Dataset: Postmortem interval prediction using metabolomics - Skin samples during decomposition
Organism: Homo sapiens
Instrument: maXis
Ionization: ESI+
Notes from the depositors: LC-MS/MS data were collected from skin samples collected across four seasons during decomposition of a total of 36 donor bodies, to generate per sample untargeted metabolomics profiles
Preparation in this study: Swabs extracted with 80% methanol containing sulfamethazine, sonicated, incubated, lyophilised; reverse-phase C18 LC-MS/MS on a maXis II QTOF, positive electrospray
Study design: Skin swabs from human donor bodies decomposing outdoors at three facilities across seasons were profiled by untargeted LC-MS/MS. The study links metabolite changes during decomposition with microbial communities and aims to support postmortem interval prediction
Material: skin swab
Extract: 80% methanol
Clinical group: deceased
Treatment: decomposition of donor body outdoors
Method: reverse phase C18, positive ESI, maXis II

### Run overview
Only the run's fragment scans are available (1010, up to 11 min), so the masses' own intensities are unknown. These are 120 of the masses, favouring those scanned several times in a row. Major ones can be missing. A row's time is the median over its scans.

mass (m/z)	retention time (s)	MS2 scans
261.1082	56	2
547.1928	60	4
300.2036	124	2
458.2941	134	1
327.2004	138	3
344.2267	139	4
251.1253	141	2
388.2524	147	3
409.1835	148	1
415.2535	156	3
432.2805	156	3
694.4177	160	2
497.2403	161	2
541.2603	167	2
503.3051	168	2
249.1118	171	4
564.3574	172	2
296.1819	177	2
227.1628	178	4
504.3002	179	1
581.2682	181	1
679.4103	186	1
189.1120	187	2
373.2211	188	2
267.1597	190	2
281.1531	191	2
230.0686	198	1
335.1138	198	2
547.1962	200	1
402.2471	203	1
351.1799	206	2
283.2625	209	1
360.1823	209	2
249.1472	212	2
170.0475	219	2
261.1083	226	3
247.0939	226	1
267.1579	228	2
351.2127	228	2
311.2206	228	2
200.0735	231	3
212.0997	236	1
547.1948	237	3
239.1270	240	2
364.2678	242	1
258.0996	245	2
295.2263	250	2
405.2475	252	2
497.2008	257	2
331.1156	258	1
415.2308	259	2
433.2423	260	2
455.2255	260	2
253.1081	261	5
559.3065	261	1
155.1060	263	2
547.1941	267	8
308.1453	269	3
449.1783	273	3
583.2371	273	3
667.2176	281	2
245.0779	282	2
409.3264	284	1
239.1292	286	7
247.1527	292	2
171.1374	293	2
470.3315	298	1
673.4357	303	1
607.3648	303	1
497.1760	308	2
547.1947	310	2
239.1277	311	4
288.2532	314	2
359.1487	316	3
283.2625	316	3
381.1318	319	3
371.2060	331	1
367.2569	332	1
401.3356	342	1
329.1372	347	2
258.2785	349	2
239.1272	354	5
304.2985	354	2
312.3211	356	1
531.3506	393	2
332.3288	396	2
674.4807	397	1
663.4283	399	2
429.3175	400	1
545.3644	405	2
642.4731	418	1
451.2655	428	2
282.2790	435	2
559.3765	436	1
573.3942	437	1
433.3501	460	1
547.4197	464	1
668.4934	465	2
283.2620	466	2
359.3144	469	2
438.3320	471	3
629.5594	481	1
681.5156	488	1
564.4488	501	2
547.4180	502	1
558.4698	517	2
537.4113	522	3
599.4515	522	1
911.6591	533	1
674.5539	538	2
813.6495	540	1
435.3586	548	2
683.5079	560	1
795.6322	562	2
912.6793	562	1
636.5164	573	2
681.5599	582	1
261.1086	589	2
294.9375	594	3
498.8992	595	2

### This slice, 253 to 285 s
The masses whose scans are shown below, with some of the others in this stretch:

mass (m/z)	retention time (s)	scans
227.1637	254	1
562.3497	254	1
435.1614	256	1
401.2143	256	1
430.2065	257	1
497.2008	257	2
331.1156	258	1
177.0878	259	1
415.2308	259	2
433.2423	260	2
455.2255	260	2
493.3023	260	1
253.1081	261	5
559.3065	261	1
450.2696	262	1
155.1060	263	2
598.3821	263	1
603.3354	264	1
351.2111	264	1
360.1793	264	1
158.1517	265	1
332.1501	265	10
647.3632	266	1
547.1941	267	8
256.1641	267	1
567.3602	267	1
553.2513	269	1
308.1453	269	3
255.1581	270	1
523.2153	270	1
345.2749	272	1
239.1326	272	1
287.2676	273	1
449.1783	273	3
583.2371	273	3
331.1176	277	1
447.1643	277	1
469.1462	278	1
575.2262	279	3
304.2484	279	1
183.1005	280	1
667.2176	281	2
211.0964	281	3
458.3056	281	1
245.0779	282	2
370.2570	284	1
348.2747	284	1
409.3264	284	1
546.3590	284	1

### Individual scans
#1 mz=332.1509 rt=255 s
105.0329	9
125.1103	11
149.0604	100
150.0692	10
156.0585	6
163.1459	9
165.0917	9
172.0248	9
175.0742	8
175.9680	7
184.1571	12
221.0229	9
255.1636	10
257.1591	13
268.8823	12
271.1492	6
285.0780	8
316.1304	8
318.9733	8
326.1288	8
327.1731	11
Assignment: Best ion formula, uncertain: C18H22NO5+. This scan alone may not settle the call. Estimated probability 0.89.
Fragment ions:
  m/z 175.0742 C11H11O2+ (C7H11NO3 lost)
  m/z 172.0248 C6H6NO5+ (C12H16 lost)
  m/z 165.0917 C10H13O2+ (C8H9NO3 lost)
  m/z 149.0604 C9H9O2+ (C9H13NO3 lost)
  m/z 105.0329 C7H5O+

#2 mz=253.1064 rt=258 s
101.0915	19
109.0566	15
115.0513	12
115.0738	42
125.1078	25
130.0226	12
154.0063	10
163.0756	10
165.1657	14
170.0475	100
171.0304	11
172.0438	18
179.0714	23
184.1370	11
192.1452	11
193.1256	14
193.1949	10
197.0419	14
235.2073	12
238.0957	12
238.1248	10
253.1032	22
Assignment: Composition C13H17O5+; not identified further. This scan alone may not settle the call. Much of the strong signal is not assigned to this ion.

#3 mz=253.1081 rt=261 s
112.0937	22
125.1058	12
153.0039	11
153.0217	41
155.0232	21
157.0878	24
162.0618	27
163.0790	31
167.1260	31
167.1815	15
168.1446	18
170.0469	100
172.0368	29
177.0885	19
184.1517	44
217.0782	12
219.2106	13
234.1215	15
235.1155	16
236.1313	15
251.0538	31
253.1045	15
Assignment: Best ion formula, uncertain: C13H17O5+. This scan alone may not settle the call. Much of the strong signal is not assigned to this ion.

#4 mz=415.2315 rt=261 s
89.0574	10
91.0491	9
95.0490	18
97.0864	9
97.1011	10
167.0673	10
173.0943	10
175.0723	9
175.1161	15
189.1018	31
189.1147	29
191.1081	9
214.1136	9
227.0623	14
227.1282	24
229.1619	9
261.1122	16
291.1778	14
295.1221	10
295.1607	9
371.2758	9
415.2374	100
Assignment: Best ion formula, uncertain: C21H35O8+. Possibly formed in the source.

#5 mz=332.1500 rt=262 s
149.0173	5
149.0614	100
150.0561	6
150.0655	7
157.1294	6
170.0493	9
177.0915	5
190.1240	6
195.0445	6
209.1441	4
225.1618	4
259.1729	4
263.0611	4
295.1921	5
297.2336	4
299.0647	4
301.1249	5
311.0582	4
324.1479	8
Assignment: C18H22NO5+; most likely C18H18O5 as [M+NH4]+. No structure assigned. This scan alone may not settle the call. Estimated probability 0.71.
Candidates for C18H18O5 [M+NH4]+, with the chance of each:
  Diethylene glycol dibenzoate, O=C(OCCOCCOC(=O)c1ccccc1)c1ccccc1 (32%)
  something else (68%)
Fragment ions:
  m/z 225.1618 C17H21+ (CHNO5 lost)
  m/z 190.1240 C12H16NO+ (C6H6O4 lost)
  m/z 177.0915 C11H13O2+ (C7H9NO3 lost)
  m/z 150.0561 C8H8NO2+ (C10H14O3 lost)
  m/z 149.0614 C9H9O2+ (C9H13NO3 lost)

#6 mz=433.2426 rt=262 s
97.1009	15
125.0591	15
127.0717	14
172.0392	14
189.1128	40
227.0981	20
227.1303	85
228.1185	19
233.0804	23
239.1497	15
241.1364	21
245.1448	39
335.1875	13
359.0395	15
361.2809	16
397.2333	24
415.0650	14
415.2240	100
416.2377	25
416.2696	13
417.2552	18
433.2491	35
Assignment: Best ion formula, uncertain: C21H37O9+. This scan alone may not settle the call. Much of the strong signal is not assigned to this ion.

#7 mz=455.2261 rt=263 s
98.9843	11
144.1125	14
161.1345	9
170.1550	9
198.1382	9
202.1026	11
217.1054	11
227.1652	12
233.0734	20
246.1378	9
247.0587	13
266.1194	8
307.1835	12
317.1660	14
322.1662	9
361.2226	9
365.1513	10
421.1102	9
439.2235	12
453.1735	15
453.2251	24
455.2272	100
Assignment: Best ion formula, uncertain: C21H36NaO9+. Another ion of the same compound would help confirm this.

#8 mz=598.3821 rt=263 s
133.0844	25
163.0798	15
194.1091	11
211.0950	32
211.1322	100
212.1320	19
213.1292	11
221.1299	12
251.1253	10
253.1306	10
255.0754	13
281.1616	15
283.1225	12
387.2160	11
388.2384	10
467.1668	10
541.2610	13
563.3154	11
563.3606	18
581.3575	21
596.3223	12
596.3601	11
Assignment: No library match. No confident formula. Precursor loses NH3 to 581.3575.

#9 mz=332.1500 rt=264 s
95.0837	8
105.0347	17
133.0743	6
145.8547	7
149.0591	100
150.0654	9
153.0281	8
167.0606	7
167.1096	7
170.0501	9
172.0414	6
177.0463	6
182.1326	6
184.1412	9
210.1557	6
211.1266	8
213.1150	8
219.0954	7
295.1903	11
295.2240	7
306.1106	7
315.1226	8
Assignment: Best ion formula, uncertain: C18H22NO5+. Estimated probability 0.61.
Fragment ions:
  m/z 315.1226 C18H19O5+ (NH3 lost)
  m/z 149.0591 C9H9O2+ (C9H13NO3 lost)
  m/z 105.0347 C7H5O+

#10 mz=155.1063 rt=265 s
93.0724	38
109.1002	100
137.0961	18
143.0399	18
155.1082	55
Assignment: C9H15O2+; most likely C9H14O2 as [M+H]+. No structure assigned. Estimated probability 0.90.
Fragment ions:
  m/z 155.1082 precursor
  m/z 137.0961 C9H13O+ (H2O lost)
  m/z 109.1002 C8H13+ (CH2O2 lost)

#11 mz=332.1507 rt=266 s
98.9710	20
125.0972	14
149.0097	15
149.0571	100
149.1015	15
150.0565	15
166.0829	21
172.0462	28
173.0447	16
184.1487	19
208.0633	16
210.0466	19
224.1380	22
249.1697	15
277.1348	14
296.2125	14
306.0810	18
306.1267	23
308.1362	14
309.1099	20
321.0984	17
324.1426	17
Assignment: Best ion formula, uncertain: C18H22NO5+. This scan alone may not settle the call. Much of the strong signal is not assigned to this ion.

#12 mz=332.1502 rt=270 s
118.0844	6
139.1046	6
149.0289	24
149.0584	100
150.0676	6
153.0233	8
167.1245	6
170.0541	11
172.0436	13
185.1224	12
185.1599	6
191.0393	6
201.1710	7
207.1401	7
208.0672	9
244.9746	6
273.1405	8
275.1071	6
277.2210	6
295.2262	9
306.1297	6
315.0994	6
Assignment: Best ion formula, uncertain: C18H22NO5+. This scan alone may not settle the call. Estimated probability 0.90.
Fragment ions:
  m/z 207.1401 C13H19O2+ (C5H3NO3 lost)
  m/z 149.0584 C9H9O2+ (C9H13NO3 lost)

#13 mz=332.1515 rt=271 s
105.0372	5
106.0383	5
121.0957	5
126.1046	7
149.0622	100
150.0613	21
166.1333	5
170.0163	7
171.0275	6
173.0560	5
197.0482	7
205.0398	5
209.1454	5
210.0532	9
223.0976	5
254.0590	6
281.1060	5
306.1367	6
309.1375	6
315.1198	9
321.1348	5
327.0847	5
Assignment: Best ion formula, uncertain: C18H22NO5+. This scan alone may not settle the call. Much of the strong signal is not assigned to this ion.

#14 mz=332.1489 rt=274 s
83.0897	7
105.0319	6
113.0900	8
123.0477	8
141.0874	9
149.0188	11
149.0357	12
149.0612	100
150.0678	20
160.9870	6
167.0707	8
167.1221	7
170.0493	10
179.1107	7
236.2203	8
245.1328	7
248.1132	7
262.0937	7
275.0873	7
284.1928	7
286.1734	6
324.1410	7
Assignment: Composition C18H22NO5+; not identified further. Estimated probability 0.91.
Fragment ions:
  m/z 167.0707 C9H11O3+ (C9H11NO2 lost)
  m/z 149.0612 C9H9O2+ (C9H13NO3 lost)
  m/z 105.0319 C7H5O+

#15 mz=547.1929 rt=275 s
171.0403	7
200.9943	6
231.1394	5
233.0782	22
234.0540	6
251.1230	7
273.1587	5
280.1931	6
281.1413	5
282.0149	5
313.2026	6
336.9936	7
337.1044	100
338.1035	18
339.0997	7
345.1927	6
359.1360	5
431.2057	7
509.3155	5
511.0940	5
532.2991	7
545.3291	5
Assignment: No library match. Ranked ion formulas (unconfirmed): C29H32NaO9+, score 0.11.

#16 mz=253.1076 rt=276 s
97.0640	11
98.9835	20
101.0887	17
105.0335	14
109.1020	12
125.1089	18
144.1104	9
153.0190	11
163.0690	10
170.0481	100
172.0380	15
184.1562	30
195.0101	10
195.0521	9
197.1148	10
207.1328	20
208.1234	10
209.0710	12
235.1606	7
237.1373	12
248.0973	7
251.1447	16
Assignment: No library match. No confident formula. By mass alone: 109.1020 C8H13+.

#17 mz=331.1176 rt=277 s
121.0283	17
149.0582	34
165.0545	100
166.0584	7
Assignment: C18H19O6+; most likely C18H18O6 as [M+H]+. No structure assigned. This scan alone may not settle the call. Estimated probability 0.71.
Fragment ions:
  m/z 165.0545 C9H9O3+ (C9H10O3 lost)
  m/z 149.0582 C9H9O2+ (C9H10O4 lost)
  m/z 121.0283 C7H5O2+

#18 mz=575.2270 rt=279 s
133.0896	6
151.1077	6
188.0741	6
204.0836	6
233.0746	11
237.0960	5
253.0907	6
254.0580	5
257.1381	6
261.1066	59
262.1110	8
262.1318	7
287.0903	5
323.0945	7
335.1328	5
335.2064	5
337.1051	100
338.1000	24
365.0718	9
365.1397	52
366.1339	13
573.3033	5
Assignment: C31H36NaO9+; most likely C31H36O9 as [M+Na]+. No structure assigned. This scan alone may not settle the call. Estimated probability 0.70.
Fragment ions:
  m/z 323.0945 C19H15O5+
  m/z 253.0907 C9H17O8+
  m/z 237.0960 C9H17O7+
  m/z 151.1077 C8H16NaO+

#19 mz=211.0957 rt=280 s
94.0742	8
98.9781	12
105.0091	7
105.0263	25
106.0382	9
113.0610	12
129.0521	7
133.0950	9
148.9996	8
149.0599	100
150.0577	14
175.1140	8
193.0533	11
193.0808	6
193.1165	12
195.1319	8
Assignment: Likely 2-(2-Hydroxyethoxy)ethyl benzoate, O=C(OCCOCCO)c1ccccc1 (C11H14O4, [M+H]+). Estimated probability 0.71. Likely class: Benzene and substituted derivatives. This scan alone may not settle the call.
Candidates for C11H14O4 [M+H]+, with the chance of each:
  2-(2-Hydroxyethoxy)ethyl benzoate, O=C(OCCOCCO)c1ccccc1 (71%)
  something else (29%)
Fragment ions:
  m/z 149.0599 C9H9O2+ (C2H6O2 lost)
  m/z 113.0610 C6H9O2+ (C5H6O2 lost)

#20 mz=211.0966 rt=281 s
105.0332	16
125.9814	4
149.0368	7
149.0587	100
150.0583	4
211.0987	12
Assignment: Likely 2-(2-Hydroxyethoxy)ethyl benzoate, O=C(OCCOCCO)c1ccccc1 (C11H14O4, [M+H]+). Estimated probability 0.74. Likely class: Benzene and substituted derivatives.
Candidates for C11H14O4 [M+H]+, with the chance of each:
  2-(2-Hydroxyethoxy)ethyl benzoate, O=C(OCCOCCO)c1ccccc1 (74%)
  something else (26%)
Fragment ions:
  m/z 211.0987 precursor
  m/z 149.0587 C9H9O2+ (C2H6O2 lost)
  m/z 105.0332 C7H5O+ benzoyl

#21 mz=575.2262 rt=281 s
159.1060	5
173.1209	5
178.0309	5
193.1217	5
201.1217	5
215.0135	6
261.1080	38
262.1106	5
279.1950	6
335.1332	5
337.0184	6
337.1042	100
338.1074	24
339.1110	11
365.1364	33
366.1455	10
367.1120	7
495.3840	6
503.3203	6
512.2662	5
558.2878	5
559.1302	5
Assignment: C31H36NaO9+; most likely C31H36O9 as [M+Na]+. No structure assigned. This scan alone may not settle the call. Estimated probability 0.71.
Fragment ions:
  m/z 367.1120 C19H20NaO6+
  m/z 261.1080 C13H18NaO4+

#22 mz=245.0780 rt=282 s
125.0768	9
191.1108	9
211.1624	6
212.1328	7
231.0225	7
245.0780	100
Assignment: Best ion formula, uncertain: C12H14NaO4+. Another ion of the same compound would help confirm this.

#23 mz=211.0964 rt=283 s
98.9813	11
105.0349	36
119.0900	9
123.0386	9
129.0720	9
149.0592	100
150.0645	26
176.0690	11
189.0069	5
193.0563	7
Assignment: Likely 2-(2-Hydroxyethoxy)ethyl benzoate, O=C(OCCOCCO)c1ccccc1 (C11H14O4, [M+H]+). Estimated probability 0.74. Likely class: Benzene and substituted derivatives. This scan alone may not settle the call.
Candidates for C11H14O4 [M+H]+, with the chance of each:
  2-(2-Hydroxyethoxy)ethyl benzoate, O=C(OCCOCCO)c1ccccc1 (74%)
  something else (26%)
Fragment ions:
  m/z 149.0592 C9H9O2+ (C2H6O2 lost)
  m/z 105.0349 C7H5O+ benzoyl

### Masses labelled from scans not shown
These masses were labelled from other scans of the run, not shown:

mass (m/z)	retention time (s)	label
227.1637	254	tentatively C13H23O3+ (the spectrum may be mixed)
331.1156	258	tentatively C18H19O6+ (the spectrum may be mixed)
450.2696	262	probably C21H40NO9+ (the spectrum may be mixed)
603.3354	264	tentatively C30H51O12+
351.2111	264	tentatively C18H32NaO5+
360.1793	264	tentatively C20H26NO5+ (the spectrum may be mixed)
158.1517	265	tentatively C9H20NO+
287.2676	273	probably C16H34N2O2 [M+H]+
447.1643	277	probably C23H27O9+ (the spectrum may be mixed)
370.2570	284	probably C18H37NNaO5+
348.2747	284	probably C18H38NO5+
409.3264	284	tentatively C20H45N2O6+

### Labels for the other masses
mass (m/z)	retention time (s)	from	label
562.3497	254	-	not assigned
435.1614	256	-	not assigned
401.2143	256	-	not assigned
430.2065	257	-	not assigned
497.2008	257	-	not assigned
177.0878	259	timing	probably [M+Na]+ of the molecule that gives 155.1060 (C9H14O2)
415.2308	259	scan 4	tentatively C21H35O8+
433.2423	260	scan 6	tentatively C21H37O9+ (the spectrum may be mixed)
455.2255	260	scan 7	tentatively C21H36NaO9+
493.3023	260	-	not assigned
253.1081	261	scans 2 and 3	probably C13H17O5+ (the spectrum may be mixed)
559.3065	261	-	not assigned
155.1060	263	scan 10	probably C9H14O2 [M+H]+
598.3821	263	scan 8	not assigned
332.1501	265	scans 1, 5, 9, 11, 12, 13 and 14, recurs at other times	probably C18H18O5 [M+NH4]+ (perhaps background, or a peak's tail)
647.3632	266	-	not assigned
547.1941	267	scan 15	not assigned
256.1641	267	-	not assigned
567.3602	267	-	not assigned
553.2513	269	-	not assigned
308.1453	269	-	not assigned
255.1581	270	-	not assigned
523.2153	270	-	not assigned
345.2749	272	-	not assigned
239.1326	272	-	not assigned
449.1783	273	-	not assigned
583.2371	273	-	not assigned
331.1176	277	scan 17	probably C18H18O6 [M+H]+
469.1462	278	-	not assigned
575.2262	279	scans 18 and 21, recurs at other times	probably C31H36O9 [M+Na]+ (perhaps background, or a peak's tail)
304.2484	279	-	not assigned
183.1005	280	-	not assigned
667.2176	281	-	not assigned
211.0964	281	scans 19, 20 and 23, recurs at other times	likely 2-(2-Hydroxyethoxy)ethyl benzoate, C11H14O4 [M+H]+, usually a lab contaminant (perhaps background, or a peak's tail)
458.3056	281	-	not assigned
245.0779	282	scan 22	tentatively C12H14NaO4+
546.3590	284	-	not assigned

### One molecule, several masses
- At 263 s, 2 masses probably come from one molecule, C9H14O2: 155.1060 [M+H]+ and 177.0878 [M+Na]+.